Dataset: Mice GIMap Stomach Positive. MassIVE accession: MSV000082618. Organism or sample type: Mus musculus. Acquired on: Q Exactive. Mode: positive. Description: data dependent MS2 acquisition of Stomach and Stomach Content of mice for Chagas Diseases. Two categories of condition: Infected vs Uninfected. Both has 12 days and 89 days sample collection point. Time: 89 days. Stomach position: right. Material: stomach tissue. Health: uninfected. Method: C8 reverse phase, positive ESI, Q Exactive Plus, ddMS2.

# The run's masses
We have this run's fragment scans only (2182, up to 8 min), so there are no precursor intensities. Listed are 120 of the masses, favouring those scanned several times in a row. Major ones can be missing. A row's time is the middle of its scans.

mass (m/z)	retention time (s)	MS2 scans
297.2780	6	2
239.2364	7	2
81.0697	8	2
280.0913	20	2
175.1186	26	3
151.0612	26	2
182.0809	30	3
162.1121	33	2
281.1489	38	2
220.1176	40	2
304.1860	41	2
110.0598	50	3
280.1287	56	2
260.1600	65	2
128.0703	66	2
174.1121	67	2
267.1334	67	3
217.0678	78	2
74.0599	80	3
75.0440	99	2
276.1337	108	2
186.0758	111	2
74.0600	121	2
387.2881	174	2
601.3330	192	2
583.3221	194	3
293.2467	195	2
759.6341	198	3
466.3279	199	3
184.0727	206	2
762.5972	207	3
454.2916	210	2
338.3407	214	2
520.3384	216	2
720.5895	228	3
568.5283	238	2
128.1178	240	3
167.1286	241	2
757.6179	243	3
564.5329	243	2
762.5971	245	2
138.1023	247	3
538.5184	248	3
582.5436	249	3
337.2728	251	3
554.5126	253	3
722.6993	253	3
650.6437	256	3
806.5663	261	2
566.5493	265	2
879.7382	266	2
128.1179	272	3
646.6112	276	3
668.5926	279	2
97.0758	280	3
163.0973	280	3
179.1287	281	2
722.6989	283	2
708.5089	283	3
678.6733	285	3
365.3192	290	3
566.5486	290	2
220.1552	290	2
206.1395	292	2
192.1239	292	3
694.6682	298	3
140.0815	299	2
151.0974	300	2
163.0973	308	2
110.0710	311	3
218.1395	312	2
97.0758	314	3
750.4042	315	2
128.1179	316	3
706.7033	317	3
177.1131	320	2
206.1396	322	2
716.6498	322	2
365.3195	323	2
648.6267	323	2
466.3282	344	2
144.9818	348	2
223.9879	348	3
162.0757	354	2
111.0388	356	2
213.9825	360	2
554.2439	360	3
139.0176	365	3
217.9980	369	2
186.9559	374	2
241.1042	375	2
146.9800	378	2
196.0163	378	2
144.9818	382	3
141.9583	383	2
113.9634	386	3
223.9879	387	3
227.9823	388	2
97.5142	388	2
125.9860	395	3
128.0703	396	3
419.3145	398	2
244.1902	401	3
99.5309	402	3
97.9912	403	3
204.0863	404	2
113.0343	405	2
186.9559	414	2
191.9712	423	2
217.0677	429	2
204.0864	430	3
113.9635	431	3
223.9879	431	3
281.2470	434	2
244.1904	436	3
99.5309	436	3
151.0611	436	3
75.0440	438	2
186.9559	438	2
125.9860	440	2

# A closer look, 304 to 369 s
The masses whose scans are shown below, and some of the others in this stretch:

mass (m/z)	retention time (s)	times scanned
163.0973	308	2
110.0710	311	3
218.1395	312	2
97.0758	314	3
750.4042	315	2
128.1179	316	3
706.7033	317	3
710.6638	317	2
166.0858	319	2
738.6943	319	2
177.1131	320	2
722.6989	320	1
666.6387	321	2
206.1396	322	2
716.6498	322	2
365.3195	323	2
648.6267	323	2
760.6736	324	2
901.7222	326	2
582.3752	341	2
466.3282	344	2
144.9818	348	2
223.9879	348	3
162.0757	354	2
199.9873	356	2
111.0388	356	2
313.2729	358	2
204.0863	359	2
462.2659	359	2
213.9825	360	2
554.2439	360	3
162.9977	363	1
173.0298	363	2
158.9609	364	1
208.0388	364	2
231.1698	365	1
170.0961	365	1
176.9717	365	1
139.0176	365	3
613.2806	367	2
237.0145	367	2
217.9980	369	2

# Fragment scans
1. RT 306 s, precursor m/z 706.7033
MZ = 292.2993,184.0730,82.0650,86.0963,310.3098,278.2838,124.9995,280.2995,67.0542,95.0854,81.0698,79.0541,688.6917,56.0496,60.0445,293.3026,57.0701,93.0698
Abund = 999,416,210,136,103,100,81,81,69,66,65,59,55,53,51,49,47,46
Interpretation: Low-mass fragments fit 95.0854 C7H11+, 86.0963 C5H12N+, 82.0650 C5H8N+, 81.0698 C6H9+, 79.0541 C6H7+, 67.0542 C5H7+, 60.0445 C2H6NO+, 56.0496 C3H6N+.

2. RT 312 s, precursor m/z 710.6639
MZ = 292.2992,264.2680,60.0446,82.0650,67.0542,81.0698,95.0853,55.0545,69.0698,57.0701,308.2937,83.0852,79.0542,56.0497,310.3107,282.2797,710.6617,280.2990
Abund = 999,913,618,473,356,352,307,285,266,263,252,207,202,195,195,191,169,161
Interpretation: Best ion formula, uncertain: C44H88NO5+. Confidence 0.71.
Peaks:
- 55.0545: C4H7+
- 56.0497: C3H6N+
- 57.0701: C4H9+
- 60.0446: C2H6NO+
- 67.0542: C5H7+
- 69.0698: C5H9+
- 79.0542: C6H7+
- 81.0698: C6H9+
- 82.0650: C5H8N+
- 83.0852: C6H11+
- 95.0853: C7H11+
- 264.2680: C18H34N+
- 280.2990: C19H38N+
- 292.2992: C20H38N+
- 308.2937: C20H38NO+
- 310.3107: C20H40NO+
- 710.6617: C44H88NO5+ precursor

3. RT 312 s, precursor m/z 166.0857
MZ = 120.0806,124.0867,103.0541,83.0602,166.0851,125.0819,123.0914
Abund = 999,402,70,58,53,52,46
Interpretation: Likely Phenylalanine, NC(Cc1ccccc1)C(=O)O (C9H11NO2, [M+H]+). Confidence 0.89. Likely class: Carboxylic acids and derivatives.
Peaks:
- 103.0541: C8H7+ (loss of CH5NO2)
- 120.0806: C8H10N+ phenylalanine immonium
- 166.0851: C9H12NO2+ precursor
Chance of each structure for C9H11NO2 [M+H]+:
- 0.89 Phenylalanine, NC(Cc1ccccc1)C(=O)O
- 0.11 not listed

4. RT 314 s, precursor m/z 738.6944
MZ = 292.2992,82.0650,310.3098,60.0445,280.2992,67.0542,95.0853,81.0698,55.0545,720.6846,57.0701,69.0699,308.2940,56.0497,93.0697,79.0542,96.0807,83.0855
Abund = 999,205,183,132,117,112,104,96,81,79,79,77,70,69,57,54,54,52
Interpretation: Tentatively the lipid Cer 46:1;O4 (C46H91NO5, [M+H]+). Confidence 0.62.
Peaks:
- 55.0545: C4H7+
- 56.0497: C3H6N+
- 57.0701: C4H9+
- 60.0445: C2H6NO+
- 67.0542: C5H7+
- 69.0699: C5H9+
- 79.0542: C6H7+
- 81.0698: C6H9+
- 82.0650: C5H8N+
- 83.0855: C6H11+
- 93.0697: C7H9+
- 95.0853: C7H11+
- 96.0807: C6H10N+
- 280.2992: C19H38N+
- 292.2992: C20H38N+
- 308.2940: C20H38NO+
- 310.3098: C20H40NO+
- 720.6846: C46H90NO4+ (loss of H2O)

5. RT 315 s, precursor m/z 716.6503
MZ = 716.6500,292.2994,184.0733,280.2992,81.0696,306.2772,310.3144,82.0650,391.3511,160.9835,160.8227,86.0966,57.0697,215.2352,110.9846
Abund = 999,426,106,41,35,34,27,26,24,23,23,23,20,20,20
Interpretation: Probably Cer 44:1;O3, C44H87NO4, as [M+Na]+. Another ion of the same compound would help confirm this. Confidence 0.84.
Peaks:
- 57.0697: C4H9+
- 81.0696: C6H9+
- 82.0650: C5H8N+
- 86.0966: C5H12N+
- 280.2992: C19H38N+
- 292.2994: C20H38N+
- 306.2772: C18H37NNaO+
- 716.6500: C44H87NNaO4+ precursor

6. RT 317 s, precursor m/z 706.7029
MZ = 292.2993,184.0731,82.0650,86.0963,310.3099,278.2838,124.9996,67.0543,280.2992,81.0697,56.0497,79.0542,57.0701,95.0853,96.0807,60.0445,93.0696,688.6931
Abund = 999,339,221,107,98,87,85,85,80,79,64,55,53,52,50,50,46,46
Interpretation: Low-mass fragments fit 96.0807 C6H10N+, 95.0853 C7H11+, 86.0963 C5H12N+, 82.0650 C5H8N+, 81.0697 C6H9+, 79.0542 C6H7+, 67.0543 C5H7+, 57.0701 C4H9+, 56.0497 C3H6N+.

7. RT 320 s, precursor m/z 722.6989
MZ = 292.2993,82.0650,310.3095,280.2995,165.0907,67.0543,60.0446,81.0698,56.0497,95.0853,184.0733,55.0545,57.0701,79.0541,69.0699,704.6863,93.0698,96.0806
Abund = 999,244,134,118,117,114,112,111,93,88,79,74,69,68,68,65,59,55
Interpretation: Ion C46H92NO4+, likely [M+H]+ of C46H91NO4; structure open. Confidence 0.89.
Peaks:
- 55.0545: C4H7+
- 56.0497: C3H6N+
- 57.0701: C4H9+
- 60.0446: C2H6NO+
- 67.0543: C5H7+
- 69.0699: C5H9+
- 79.0541: C6H7+
- 81.0698: C6H9+
- 82.0650: C5H8N+
- 93.0698: C7H9+
- 95.0853: C7H11+
- 96.0806: C6H10N+
- 165.0907: C10H13O2+
- 280.2995: C19H38N+
- 292.2993: C20H38N+
- 310.3095: C20H40NO+

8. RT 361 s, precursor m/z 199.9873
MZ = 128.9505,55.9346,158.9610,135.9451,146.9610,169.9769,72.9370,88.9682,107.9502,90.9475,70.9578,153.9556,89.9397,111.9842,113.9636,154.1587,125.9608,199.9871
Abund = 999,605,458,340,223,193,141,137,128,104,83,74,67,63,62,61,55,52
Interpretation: Likely inorganic or metal-containing ion. Confidence 0.80.

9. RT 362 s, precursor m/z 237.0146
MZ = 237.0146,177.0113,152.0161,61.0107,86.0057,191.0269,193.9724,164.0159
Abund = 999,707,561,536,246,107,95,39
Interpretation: [M+H]+ of C10H8N2OS2; best candidate, uncertain: 2-(4,5-dihydro-1,3-thiazol-2-yl)-1,3-benzothiazol-6-ol, Oc1ccc2nc(C3=NCCS3)sc2c1. Confidence 0.51. Likely class: Benzothiazoles.
Peaks:
- 61.0107: C2H5S+ (loss of C8H4N2OS)
- 86.0057: C3H4NS+ (loss of C7H5NOS)
- 152.0161: C7H6NOS+ (loss of C3H3NS)
- 164.0159: C8H6NOS+ (loss of C2H3NS)
- 177.0113: C8H5N2OS+ (loss of C2H4S)
- 191.0269: C9H7N2OS+ (loss of CH2S)
- 237.0146: C10H9N2OS2+ precursor
Chance of each structure for C10H8N2OS2 [M+H]+:
- 0.51 2-(4,5-dihydro-1,3-thiazol-2-yl)-1,3-benzothiazol-6-ol, Oc1ccc2nc(C3=NCCS3)sc2c1
- 0.04 2-(4,5-dihydro-1,3-thiazol-2-yl)-1,2-benzothiazol-3-one, O=c1c2ccccc2sn1C1=NCCS1
- 0.04 2-(4,5-dihydro-1,3-thiazol-2-yl)-1,3-benzothiazol-4-ol, Oc1cccc2sc(C3=NCCS3)nc12
- 0.41 not listed

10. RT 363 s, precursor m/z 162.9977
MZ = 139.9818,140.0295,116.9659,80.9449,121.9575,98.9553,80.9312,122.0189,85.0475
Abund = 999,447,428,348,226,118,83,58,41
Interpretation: Likely inorganic or metal-containing ion. A better scan would help confirm this. Confidence 0.78.

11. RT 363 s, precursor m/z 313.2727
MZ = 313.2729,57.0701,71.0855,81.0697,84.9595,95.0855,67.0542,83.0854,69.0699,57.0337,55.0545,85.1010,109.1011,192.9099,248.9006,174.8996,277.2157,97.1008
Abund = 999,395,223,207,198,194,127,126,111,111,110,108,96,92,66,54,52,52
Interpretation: Tentatively the lipid MG 16:0 (C19H38O4, [M+H-H2O]+). Confidence 0.55.
Peaks:
- 55.0545: C4H7+
- 57.0337: C3H5O+
- 57.0701: C4H9+
- 67.0542: C5H7+
- 69.0699: C5H9+
- 71.0855: C5H11+
- 81.0697: C6H9+
- 83.0854: C6H11+
- 85.1010: C6H13+
- 95.0855: C7H11+
- 97.1008: C7H13+
- 109.1011: C8H13+
- 313.2729: C19H37O3+ precursor

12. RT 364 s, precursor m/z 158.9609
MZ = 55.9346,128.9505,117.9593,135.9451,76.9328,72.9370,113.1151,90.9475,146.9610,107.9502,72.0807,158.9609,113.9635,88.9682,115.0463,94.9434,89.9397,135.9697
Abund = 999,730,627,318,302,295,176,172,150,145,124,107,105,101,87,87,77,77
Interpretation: Likely inorganic or metal-containing ion. Confidence 0.80.

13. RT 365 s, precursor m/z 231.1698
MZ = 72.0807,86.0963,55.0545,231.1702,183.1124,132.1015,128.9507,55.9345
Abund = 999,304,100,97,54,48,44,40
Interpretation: Tentatively ValylIsoleucine, CCC(C)C(NC(=O)C(N)C(C)C)C(=O)O or a related isomer (C11H22N2O3, [M+H]+). Confidence 0.54. Likely class: Carboxylic acids and derivatives.
Peaks:
- 55.0545: C4H7+ (loss of C7H16N2O3)
- 72.0807: C4H10N+ (loss of C7H13NO3)
- 86.0963: C5H12N+ (loss of C6H11NO3)
- 132.1015: C6H14NO2+ (loss of C5H9NO)
- 183.1124: C9H15N2O2+
- 231.1702: C11H23N2O3+ precursor

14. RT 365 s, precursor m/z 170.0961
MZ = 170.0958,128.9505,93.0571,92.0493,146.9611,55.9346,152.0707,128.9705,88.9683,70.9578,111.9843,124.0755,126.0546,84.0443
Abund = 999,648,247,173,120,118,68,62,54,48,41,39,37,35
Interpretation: Ion formula C12H12N+; adduct and structure open.

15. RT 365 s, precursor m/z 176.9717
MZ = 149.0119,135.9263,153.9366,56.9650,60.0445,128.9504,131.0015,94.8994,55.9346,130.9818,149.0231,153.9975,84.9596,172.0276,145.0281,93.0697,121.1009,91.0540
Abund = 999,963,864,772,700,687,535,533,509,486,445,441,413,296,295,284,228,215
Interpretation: Likely inorganic or metal-containing ion. A better scan would help confirm this. Confidence 0.78.

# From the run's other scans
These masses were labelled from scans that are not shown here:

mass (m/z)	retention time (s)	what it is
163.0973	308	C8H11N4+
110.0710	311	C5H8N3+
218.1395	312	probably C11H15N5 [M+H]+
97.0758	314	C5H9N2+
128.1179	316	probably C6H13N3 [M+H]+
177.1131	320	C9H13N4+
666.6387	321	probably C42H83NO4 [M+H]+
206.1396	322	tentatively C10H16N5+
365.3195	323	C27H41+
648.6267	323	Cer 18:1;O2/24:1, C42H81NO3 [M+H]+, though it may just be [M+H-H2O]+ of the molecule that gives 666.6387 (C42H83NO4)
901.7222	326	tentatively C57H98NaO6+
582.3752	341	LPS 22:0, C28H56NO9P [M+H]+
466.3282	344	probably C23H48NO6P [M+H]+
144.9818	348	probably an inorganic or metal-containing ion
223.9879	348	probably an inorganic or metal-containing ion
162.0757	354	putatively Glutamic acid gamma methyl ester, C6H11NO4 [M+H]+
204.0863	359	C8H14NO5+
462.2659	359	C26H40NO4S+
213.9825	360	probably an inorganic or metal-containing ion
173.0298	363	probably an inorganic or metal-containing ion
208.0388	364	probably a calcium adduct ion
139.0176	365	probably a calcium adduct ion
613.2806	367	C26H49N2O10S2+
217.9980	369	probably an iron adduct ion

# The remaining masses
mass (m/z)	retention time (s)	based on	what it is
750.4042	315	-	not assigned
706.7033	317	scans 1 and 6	not assigned
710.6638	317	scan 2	tentatively C44H88NO5+
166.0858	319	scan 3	likely Phenylalanine, C9H11NO2 [M+H]+
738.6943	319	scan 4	tentatively Cer 46:1;O4, C46H91NO5 [M+H]+
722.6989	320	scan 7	probably C46H91NO4 [M+H]+
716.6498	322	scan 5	likely Cer 44:1;O3, C44H87NO4 [M+Na]+
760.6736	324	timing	probably [M+Na]+ of the molecule that gives 738.6943 (tentatively Cer 46:1;O4)
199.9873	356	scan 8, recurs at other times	probably an inorganic or metal-containing ion (perhaps background, or a peak's tail)
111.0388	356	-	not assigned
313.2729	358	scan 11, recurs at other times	tentatively MG 16:0, C19H38O4 [M+H-H2O]+ (perhaps background, or a peak's tail)
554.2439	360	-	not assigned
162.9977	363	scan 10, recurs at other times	probably an inorganic or metal-containing ion (perhaps background, or a peak's tail)
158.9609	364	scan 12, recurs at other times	probably an inorganic or metal-containing ion (perhaps background, or a peak's tail)
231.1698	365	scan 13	tentatively ValylIsoleucine or an isomer, C11H22N2O3 [M+H]+
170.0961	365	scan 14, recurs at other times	probably C12H12N+ (perhaps background, or a peak's tail)
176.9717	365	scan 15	probably an inorganic or metal-containing ion
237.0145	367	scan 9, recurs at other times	tentatively 2-(4,5-dihydro-1,3-thiazol-2-yl)-1,3-benzothiazol-6-ol, C10H8N2OS2 [M+H]+ (perhaps background, or a peak's tail)

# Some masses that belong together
- At 319 s, 2 masses probably come from one molecule, tentatively Cer 46:1;O4 (C46H91NO5): 738.6943 [M+H]+ and 760.6736 [M+Na]+.